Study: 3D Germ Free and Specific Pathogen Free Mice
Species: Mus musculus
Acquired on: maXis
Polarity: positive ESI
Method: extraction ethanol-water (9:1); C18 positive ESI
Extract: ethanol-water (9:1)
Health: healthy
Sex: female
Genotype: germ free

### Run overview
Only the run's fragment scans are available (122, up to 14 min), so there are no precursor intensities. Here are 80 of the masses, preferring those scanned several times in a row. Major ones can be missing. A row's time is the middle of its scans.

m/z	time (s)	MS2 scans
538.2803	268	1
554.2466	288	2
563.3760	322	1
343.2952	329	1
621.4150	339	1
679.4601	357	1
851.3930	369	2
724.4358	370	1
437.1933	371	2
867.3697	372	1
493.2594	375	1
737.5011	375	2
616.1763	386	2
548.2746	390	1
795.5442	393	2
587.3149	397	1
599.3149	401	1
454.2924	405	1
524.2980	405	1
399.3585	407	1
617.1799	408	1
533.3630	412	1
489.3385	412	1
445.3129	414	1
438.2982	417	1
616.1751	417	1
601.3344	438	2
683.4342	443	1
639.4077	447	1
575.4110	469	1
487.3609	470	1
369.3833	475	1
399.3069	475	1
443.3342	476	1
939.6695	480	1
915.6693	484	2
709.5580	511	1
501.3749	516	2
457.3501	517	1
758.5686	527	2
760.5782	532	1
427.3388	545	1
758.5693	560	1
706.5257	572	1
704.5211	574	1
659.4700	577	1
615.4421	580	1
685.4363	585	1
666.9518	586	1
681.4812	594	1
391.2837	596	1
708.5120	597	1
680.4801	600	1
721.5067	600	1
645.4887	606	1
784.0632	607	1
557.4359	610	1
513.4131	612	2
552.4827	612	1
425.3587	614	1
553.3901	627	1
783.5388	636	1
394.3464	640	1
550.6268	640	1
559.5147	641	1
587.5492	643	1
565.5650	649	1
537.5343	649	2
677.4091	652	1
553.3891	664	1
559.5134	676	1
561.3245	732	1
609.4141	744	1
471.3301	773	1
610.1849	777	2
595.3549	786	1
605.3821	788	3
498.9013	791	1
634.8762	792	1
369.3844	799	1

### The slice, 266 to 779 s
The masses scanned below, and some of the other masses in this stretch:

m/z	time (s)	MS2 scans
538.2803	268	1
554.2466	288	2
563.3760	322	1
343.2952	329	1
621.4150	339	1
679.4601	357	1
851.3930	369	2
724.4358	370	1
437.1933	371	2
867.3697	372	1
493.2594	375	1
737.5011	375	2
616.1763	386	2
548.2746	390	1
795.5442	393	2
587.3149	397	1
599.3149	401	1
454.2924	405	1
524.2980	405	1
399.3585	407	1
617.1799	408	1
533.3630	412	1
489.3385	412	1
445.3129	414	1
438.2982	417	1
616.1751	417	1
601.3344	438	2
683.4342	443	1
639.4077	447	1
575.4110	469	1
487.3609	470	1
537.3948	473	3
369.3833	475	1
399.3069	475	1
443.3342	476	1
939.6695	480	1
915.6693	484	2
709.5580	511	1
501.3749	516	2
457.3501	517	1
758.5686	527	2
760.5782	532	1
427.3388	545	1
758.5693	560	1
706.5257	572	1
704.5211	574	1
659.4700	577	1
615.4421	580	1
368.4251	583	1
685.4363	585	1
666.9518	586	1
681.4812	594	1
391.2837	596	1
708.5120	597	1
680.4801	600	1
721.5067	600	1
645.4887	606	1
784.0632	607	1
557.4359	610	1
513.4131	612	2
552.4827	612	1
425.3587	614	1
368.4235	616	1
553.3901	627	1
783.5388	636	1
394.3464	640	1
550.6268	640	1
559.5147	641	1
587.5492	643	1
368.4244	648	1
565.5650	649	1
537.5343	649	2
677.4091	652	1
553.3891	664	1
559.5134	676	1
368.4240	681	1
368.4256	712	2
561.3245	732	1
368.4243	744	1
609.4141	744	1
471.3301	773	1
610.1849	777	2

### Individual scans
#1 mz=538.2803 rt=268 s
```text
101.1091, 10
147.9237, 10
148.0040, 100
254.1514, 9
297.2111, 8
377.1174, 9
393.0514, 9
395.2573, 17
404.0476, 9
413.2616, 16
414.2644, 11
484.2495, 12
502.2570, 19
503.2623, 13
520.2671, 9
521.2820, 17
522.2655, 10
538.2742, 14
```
[M+Na]+ of C26H45NO7S; a weak lead is Taurocholic acid, CC(CCC(=O)NCCS(=O)(=O)O)C1CCC2C3C(O)CC4CC(O)CCC4(C)C3CC(O)C12C or something close to it.
Fragment ions:
  148.0040: C2H7NNaO3S+
  254.1514: C15H21NNaO+
  413.2616: C22H39NO4S+•
  520.2671: C26H43NNaO6S+ (H2O lost)

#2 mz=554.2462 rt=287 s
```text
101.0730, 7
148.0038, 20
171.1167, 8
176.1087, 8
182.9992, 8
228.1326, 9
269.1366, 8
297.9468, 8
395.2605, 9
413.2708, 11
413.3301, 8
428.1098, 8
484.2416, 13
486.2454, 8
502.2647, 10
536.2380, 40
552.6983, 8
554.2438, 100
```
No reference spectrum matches. No formula scored well. Mass differences fit H2O to 536.2380. Fragments with one fitting formula: 171.1167 C13H15+.

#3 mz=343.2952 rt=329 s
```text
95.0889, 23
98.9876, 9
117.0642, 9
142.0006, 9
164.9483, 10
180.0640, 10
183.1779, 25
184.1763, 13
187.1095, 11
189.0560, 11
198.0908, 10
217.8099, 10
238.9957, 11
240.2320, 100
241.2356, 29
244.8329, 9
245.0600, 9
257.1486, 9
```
Ion formula C19H39N2O3+; adduct and structure open. Some main peaks are unassigned, so the spectrum may be mixed.

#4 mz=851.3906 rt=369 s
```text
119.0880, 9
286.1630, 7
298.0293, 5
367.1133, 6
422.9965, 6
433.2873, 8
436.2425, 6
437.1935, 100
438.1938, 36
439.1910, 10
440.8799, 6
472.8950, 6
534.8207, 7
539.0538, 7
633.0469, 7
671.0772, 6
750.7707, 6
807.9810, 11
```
Ion formula probably C48H60NaO12+. A better scan would help confirm this.
Fragment ions:
  438.1938: C31H27NaO+•
  439.1910: C29H27O4+

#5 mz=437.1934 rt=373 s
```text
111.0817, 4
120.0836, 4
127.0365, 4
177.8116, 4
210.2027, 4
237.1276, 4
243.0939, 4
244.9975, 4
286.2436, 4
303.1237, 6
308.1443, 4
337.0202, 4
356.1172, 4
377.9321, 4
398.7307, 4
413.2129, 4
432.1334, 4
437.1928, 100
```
Ion formula probably C24H30NaO6+. A better scan would help confirm this.

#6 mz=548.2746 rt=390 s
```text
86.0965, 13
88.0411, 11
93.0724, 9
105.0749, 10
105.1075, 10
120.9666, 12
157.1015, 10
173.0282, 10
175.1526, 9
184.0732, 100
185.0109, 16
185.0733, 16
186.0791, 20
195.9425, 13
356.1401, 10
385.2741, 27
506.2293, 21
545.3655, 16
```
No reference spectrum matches. No formula scored well. Mass differences fit C3H6 to 506.2293. Fragments with one fitting formula: 157.1015 C12H13+, 86.0965 C5H12N+.

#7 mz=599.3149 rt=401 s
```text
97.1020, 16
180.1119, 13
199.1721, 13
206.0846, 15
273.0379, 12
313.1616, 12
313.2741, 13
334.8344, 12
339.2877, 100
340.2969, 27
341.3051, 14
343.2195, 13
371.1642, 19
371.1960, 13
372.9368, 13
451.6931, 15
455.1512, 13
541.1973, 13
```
Ion formula probably C27H52O12P+. A better scan would help confirm this.

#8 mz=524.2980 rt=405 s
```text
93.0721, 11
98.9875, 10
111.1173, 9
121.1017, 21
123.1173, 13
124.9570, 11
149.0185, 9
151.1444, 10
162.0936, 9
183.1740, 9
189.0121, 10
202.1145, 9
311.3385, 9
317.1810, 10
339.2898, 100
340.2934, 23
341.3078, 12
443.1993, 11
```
C24H47NO9P+; most likely C24H46NO9P as [M+H]+. No structure assigned.
Fragment ions:
  111.1173: C8H15+
  121.1017: C9H13+
  123.1173: C9H15+
  183.1740: C12H23O+
  339.2898: C21H39O3+ (C3H8NO6P lost)

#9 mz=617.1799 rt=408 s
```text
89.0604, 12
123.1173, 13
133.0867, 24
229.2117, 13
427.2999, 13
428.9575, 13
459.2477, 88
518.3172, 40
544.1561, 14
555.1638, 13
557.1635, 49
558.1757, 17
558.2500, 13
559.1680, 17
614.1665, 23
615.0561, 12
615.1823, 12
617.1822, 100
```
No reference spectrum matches. No formula scored well. Fragments with one fitting formula: 133.0867 C6H13O3+, 123.1173 C9H15+, 89.0604 C4H9O2+. Possible markers: 133.0867 (polyethylene glycol unit).

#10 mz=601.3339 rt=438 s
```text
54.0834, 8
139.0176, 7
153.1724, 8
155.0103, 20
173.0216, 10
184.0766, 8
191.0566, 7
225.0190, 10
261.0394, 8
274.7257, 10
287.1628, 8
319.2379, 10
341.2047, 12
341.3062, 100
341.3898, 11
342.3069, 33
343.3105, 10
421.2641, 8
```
Probably LPI 18:0, C27H53O12P, as [M+H]+.
Fragment ions:
  155.0103: C3H8O5P+
  173.0216: C3H10O6P+
  261.0394: C13H9O6+
  319.2379: C17H36O3P+
  341.3062: C21H41O3+

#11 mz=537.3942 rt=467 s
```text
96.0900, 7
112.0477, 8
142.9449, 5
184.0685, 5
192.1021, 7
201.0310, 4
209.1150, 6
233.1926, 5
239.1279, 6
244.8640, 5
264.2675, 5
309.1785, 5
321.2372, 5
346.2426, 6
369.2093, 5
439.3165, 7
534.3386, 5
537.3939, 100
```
Ion formula probably C35H53O4+. A better scan would help confirm this.

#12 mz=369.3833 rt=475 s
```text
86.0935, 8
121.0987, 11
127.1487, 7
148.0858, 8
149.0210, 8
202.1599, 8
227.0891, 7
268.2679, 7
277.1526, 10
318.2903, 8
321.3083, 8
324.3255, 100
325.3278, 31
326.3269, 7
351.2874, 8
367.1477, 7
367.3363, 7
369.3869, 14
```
C23H49N2O+; most likely C23H48N2O as [M+H]+. No structure assigned.
Fragment ions:
  127.1487: C9H19+
  324.3255: C21H42NO+ (C2H7N lost)
  369.3869: C23H49N2O+ (precursor)
Possible structures for C23H48N2O [M+H]+ (probability):
  Stearamidopropyl dimethylamine, CCCCCCCCCCCCCCCCCC(=O)NCCCN(C)C, p=0.46
  N-[3-(dimethylamino)propyl]-16-methylheptadecanamide, CC(C)CCCCCCCCCCCCCCC(=O)NCCCN(C)C, p=0.11
  N-[1-(dimethylamino)propan-2-yl]octadecanamide, CCCCCCCCCCCCCCCCCC(=O)NC(C)CN(C)C, p=0.05
  other, p=0.38

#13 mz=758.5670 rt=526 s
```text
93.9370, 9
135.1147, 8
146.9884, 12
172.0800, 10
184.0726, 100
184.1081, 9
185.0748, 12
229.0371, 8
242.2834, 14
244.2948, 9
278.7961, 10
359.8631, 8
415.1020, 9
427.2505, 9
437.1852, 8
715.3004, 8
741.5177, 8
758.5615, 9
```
Fragments are those of a phosphatidylcholine. Mass fits PC 34:2, C42H80NO8P, as [M+H]+.
Fragment ions:
  184.0726: C5H15NO4P+
  242.2834: C16H36N+
  758.5615: C42H81NO8P+ (precursor)

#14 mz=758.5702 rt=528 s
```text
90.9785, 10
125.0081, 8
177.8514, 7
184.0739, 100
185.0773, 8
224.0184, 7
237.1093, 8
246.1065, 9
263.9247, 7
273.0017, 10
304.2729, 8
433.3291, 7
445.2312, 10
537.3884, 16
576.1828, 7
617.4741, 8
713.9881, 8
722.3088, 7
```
Lipid: PC 34:2 (C42H80NO8P, [M+H]+).
Fragment ions:
  184.0739: C5H15NO4P+
  433.3291: C27H45O4+
  537.3884: C28H58O7P+

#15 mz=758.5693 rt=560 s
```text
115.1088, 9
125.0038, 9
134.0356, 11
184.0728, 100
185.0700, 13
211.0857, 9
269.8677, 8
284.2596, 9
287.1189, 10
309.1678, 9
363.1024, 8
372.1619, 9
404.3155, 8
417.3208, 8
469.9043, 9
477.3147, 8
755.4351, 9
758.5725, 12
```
Level 3: PC 34:2 | C42H80NO8P | [M+H]+.
Fragment ions:
  184.0728: C5H15NO4P+
  284.2596: C17H34NO2+
  309.1678: C17H25O5+
  404.3155: C25H42NO3+
  758.5725: C42H81NO8P+ (precursor)

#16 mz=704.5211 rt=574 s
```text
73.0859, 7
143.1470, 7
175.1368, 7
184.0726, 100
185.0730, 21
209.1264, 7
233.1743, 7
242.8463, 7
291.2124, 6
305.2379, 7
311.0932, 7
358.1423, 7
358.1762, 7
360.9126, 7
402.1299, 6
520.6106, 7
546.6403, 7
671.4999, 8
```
PC 30:1, C38H74NO8P, [M+H]+; phosphatidylcholine by its class-specific fragments. Only the total of carbons and double bonds is known.
Fragment ions:
  184.0726: C5H15NO4P+
  233.1743: C12H25O4+
  291.2124: C22H27+
  358.1762: C17H29NO5P+

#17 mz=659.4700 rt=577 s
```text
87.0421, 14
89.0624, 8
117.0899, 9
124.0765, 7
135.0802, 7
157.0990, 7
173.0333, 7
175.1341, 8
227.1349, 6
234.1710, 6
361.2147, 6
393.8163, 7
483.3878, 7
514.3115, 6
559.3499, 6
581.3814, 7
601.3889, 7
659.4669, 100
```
Ion formula probably C34H68NaO10+. Another ion of the same compound would help confirm this.

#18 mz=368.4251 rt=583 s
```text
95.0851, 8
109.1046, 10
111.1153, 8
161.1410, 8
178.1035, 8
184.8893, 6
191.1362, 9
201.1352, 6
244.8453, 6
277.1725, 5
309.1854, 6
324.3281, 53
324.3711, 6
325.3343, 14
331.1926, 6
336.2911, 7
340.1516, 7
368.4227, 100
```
Ion formula probably C25H54N+. A better scan would help confirm this.

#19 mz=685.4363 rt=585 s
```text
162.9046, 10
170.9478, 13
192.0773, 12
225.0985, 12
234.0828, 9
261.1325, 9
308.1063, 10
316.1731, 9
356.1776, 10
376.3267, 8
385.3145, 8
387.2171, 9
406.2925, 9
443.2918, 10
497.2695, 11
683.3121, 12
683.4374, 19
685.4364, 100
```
Ion formula C42H63NaO4P+; adduct and structure open. Another ion of the same compound would help confirm this.

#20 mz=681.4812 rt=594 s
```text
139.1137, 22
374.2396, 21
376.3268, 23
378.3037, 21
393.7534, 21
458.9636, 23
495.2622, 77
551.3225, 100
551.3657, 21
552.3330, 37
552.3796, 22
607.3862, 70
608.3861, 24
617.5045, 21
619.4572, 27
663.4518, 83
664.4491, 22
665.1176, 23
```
Ion formula probably C42H67NO4P+. What was isolated is the M+1 isotope of that ion.

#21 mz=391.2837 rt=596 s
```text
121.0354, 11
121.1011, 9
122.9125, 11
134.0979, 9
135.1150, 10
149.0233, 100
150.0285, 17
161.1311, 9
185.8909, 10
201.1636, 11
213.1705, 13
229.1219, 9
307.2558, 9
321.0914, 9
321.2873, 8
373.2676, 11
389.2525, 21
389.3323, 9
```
[M+H]+ of C24H38O4; a weak lead is Dioctyl Phthalate, CCCCCCCCOC(=O)c1ccccc1C(=O)OCCCCCCCC or something close to it. Class: Benzene and substituted derivatives.
Fragment ions:
  121.1011: C9H13+
  149.0233: C8H5O3+
  201.1636: C15H21+ (C9H18O4 lost)

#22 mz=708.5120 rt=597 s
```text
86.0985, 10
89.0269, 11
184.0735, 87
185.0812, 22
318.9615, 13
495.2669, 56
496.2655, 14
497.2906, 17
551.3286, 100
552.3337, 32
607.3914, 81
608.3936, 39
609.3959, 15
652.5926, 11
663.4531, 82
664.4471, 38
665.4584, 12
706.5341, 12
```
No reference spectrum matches. No formula scored well. Mass differences fit C2H7N to 663.4531.

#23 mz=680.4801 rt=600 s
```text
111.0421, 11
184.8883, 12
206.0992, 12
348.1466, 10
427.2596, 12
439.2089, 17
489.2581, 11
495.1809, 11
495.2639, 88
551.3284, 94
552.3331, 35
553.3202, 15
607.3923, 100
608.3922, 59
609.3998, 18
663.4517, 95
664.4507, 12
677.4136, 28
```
[M+NH4]+ of C42H63O4P, probably Tris(2,4-di-tert-butylphenyl)phosphate, CC(C)(C)c1ccc(OP(=O)(Oc2ccc(C(C)(C)C)cc2C(C)(C)C)Oc2ccc(C(C)(C)C)cc2C(C)(C)C)c(C(C)(C)C)c1.
Fragment ions:
  348.1466: C19H25O4P+•
  495.2639: C30H40O4P+ (C12H27N lost)
  551.3284: C34H48O4P+ (C8H19N lost)
  607.3923: C38H56O4P+ (C4H11N lost)
  663.4517: C42H64O4P+ (NH3 lost)
  664.4507: C41H63NO4P+ (CH4 lost)
Possible structures for C42H63O4P [M+NH4]+ (probability):
  Tris(2,4-di-tert-butylphenyl)phosphate, CC(C)(C)c1ccc(OP(=O)(Oc2ccc(C(C)(C)C)cc2C(C)(C)C)Oc2ccc(C(C)(C)C)cc2C(C)(C)C)c(C(C)(C)C)c1, p=0.78
  other, p=0.22

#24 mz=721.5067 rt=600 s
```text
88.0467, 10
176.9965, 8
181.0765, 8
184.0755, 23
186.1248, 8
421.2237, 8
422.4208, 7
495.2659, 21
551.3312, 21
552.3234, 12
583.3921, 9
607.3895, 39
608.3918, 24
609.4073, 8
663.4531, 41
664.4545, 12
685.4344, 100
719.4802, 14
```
Ion formula probably C44H70N2O4P+. Another ion of the same compound would help confirm this.
Fragment ions:
  181.0765: C12H9N2+
  184.0755: C12H10NO+
  421.2237: C22H34N2O4P+
  495.2659: C30H40O4P+
  551.3312: C34H48O4P+ (C10H22N2 lost)
  552.3234: C33H47NO4P+ (C11H23N lost)
  583.3921: C36H56O4P+ (C8H14N2 lost)
  607.3895: C38H56O4P+ (C6H14N2 lost)
  609.4073: C38H58O4P+ (C6H12N2 lost)
  663.4531: C42H64O4P+ (C2H6N2 lost)

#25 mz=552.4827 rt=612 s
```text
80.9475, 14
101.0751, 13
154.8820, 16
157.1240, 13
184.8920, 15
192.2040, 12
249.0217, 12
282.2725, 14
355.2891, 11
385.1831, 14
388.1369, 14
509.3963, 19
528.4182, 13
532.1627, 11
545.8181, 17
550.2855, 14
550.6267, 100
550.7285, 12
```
Ion formula probably C30H66NO7+. A better scan would help confirm this. Some main peaks are unassigned, so the spectrum may be mixed.

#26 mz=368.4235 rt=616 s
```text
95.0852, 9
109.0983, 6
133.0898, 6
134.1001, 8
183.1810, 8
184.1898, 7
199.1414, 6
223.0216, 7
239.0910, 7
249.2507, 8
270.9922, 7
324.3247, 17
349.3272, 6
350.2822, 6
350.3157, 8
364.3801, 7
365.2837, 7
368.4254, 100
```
Ion formula probably C25H54N+. A better scan would help confirm this.

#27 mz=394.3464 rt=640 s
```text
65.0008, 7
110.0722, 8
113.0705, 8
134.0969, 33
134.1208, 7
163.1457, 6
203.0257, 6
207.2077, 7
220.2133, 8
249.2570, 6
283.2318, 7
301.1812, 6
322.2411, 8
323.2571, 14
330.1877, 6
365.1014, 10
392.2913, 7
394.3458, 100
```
Ion formula C28H44N+; adduct and structure open. A better scan would help confirm this.

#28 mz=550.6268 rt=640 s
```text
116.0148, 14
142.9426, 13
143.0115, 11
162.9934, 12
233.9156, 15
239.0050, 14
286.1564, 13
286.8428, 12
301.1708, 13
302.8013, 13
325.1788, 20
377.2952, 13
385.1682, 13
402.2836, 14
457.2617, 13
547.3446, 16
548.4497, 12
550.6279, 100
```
Ion formula probably C38H80N+. A better scan would help confirm this. Some main peaks are unassigned, so the spectrum may be mixed.

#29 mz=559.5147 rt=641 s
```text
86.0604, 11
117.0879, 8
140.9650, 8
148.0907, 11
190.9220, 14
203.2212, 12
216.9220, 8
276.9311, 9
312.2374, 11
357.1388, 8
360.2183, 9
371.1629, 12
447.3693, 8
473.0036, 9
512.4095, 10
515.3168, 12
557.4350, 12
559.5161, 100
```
Ion formula probably C34H68N2NaO2+. Another ion of the same compound would help confirm this.

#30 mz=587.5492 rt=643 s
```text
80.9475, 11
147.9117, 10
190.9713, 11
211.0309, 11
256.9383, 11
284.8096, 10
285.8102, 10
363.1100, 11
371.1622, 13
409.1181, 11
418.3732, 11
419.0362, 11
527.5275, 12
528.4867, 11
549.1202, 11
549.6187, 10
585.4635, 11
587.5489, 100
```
Ion formula probably C36H72N2NaO2+. Another ion of the same compound would help confirm this. Some main peaks are unassigned, so the spectrum may be mixed.

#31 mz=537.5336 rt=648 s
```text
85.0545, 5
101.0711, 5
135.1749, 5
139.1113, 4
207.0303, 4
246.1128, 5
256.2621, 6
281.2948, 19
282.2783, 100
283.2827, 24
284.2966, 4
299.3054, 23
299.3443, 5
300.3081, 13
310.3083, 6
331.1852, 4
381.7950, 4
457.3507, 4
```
[M+H]+ of C34H68N2O2; a weak lead is N-[2-(hexadecanoylamino)ethyl]hexadecanamide, CCCCCCCCCCCCCCCC(=O)NCCNC(=O)CCCCCCCCCCCCCCC or something close to it.
Fragment ions:
  101.0711: C4H9N2O+
  256.2621: C16H34NO+
  281.2948: C18H37N2+
  282.2783: C18H36NO+
  284.2966: C18H38NO+
  299.3054: C18H39N2O+

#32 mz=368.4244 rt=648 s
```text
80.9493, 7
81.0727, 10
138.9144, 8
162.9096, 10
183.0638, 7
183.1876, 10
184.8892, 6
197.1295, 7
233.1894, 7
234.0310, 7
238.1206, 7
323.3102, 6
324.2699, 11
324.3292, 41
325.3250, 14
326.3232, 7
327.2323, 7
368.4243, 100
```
Ion formula probably C25H54N+.

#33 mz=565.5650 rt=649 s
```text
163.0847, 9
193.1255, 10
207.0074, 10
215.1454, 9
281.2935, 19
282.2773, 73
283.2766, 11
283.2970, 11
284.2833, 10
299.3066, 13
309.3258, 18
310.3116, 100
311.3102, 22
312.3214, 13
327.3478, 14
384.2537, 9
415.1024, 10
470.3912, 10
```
Ion formula probably C36H73N2O2+.
Fragment ions:
  281.2935: C18H37N2+
  299.3066: C18H39N2O+
  309.3258: C20H41N2+
  310.3116: C20H40NO+
Possible structures for C36H72N2O2 [M+H]+ (probability):
  N-[2-(hexadecanoylamino)ethyl]octadecanamide, CCCCCCCCCCCCCCCCCC(=O)NCCNC(=O)CCCCCCCCCCCCCCC, p=0.29
  N-[4-(hexadecanoylamino)butyl]hexadecanamide, CCCCCCCCCCCCCCCC(=O)NCCCCNC(=O)CCCCCCCCCCCCCCC, p=0.05
  other, p=0.66

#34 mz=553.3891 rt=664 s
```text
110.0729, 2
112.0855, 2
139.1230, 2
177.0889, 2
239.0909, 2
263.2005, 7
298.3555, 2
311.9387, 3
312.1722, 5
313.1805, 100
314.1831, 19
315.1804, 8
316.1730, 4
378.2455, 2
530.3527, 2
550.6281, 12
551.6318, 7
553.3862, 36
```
[M+Na]+ of C33H54O5; a weak lead is vitamin e succinate, Cc1c(C)c2c(c(C)c1OC(=O)CCC(=O)O)CCC(C)(CCCC(C)CCCC(C)CCCC(C)C)O2 or something close to it. A better scan would help confirm this.
Fragment ions:
  263.2005: C17H27O2+
  313.1805: C20H25O3+
  553.3862: C33H54NaO5+ (precursor)

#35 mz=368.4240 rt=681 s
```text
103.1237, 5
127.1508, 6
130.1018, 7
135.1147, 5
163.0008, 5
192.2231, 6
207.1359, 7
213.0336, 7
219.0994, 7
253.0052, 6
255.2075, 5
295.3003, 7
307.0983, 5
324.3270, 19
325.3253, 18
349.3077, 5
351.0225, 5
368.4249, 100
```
Ion formula probably C25H54N+. A better scan would help confirm this.

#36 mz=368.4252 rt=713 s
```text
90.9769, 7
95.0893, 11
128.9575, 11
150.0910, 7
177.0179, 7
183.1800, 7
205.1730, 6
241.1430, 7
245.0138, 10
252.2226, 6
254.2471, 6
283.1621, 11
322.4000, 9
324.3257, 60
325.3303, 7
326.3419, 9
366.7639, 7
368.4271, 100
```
Ion formula probably C25H54N+. Some main peaks are unassigned, so the spectrum may be mixed.

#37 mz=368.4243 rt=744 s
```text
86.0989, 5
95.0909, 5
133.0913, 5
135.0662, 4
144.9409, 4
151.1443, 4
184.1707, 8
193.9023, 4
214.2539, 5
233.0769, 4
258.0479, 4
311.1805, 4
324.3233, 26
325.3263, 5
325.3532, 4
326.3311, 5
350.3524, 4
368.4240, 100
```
Ion formula probably C25H54N+.

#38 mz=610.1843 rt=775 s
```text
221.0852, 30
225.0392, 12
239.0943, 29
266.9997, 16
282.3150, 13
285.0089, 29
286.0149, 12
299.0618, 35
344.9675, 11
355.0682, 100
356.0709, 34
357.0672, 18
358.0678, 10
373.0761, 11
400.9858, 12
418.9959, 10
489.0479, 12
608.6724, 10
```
Reads as siloxane background ion. A better scan would help confirm this.

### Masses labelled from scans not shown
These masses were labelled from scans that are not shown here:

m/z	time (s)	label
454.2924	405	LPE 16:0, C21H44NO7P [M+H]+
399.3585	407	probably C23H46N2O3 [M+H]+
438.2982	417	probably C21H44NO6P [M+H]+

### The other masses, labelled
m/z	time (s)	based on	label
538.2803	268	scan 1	tentatively Taurocholic acid or an isomer, C26H45NO7S [M+Na]+
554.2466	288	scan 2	no label
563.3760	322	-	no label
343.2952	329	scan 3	probably C19H39N2O3+ (the spectrum may be mixed)
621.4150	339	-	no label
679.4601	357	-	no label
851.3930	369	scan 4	tentatively C48H60NaO12+
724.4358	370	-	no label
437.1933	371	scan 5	tentatively C24H30NaO6+
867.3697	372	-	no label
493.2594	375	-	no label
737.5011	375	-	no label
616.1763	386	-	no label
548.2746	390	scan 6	no label
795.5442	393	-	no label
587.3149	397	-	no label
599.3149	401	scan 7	tentatively C27H52O12P+
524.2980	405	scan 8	probably C24H46NO9P [M+H]+
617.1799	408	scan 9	no label
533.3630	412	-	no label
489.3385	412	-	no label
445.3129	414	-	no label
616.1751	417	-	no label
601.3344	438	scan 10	likely LPI 18:0, C27H53O12P [M+H]+
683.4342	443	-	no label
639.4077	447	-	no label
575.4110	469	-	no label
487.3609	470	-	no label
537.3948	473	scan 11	tentatively C35H53O4+
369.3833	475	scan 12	probably C23H48N2O [M+H]+
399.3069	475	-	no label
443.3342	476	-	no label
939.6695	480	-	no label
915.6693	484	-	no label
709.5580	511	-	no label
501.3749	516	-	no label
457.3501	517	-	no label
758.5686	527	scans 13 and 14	PC 34:2, C42H80NO8P [M+H]+
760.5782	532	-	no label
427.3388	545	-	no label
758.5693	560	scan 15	PC 34:2, C42H80NO8P [M+H]+
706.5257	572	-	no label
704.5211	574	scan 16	PC 30:1, C38H74NO8P [M+H]+
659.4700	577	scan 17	tentatively C34H68NaO10+
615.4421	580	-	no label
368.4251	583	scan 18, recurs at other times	tentatively C25H54N+ (perhaps background, or a peak's tail)
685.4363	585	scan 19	probably C42H63NaO4P+
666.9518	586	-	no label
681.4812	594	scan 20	perhaps an isotope peak of C42H67NO4P+
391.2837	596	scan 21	tentatively Dioctyl Phthalate or an isomer, C24H38O4 [M+H]+, usually a lab contaminant
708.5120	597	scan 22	no label
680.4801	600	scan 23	likely Tris(2,4-di-tert-butylphenyl)phosphate, C42H63O4P [M+NH4]+, usually a lab contaminant
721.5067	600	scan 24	tentatively C44H70N2O4P+
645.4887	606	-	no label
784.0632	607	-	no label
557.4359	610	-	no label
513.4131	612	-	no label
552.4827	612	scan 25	tentatively C30H66NO7+ (the spectrum may be mixed)
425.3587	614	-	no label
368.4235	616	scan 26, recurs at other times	tentatively C25H54N+ (perhaps background, or a peak's tail)
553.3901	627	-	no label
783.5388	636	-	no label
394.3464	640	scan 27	probably C28H44N+
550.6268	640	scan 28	tentatively C38H80N+ (the spectrum may be mixed)
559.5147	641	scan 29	tentatively C34H68N2NaO2+
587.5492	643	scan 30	tentatively C36H72N2NaO2+ (the spectrum may be mixed)
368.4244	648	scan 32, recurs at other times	tentatively C25H54N+ (perhaps background, or a peak's tail)
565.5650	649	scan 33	tentatively C36H73N2O2+
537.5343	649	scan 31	tentatively N-[2-(hexadecanoylamino)ethyl]hexadecanamide or an isomer, C34H68N2O2 [M+H]+, usually a lab contaminant
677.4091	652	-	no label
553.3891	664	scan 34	tentatively vitamin e succinate or an isomer, C33H54O5 [M+Na]+
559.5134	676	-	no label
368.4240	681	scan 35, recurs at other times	tentatively C25H54N+ (perhaps background, or a peak's tail)
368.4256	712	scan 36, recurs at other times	tentatively C25H54N+ (the spectrum may be mixed) (perhaps background, or a peak's tail)
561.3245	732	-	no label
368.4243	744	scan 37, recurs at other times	tentatively C25H54N+ (perhaps background, or a peak's tail)
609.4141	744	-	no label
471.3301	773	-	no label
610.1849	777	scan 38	probably a siloxane background ion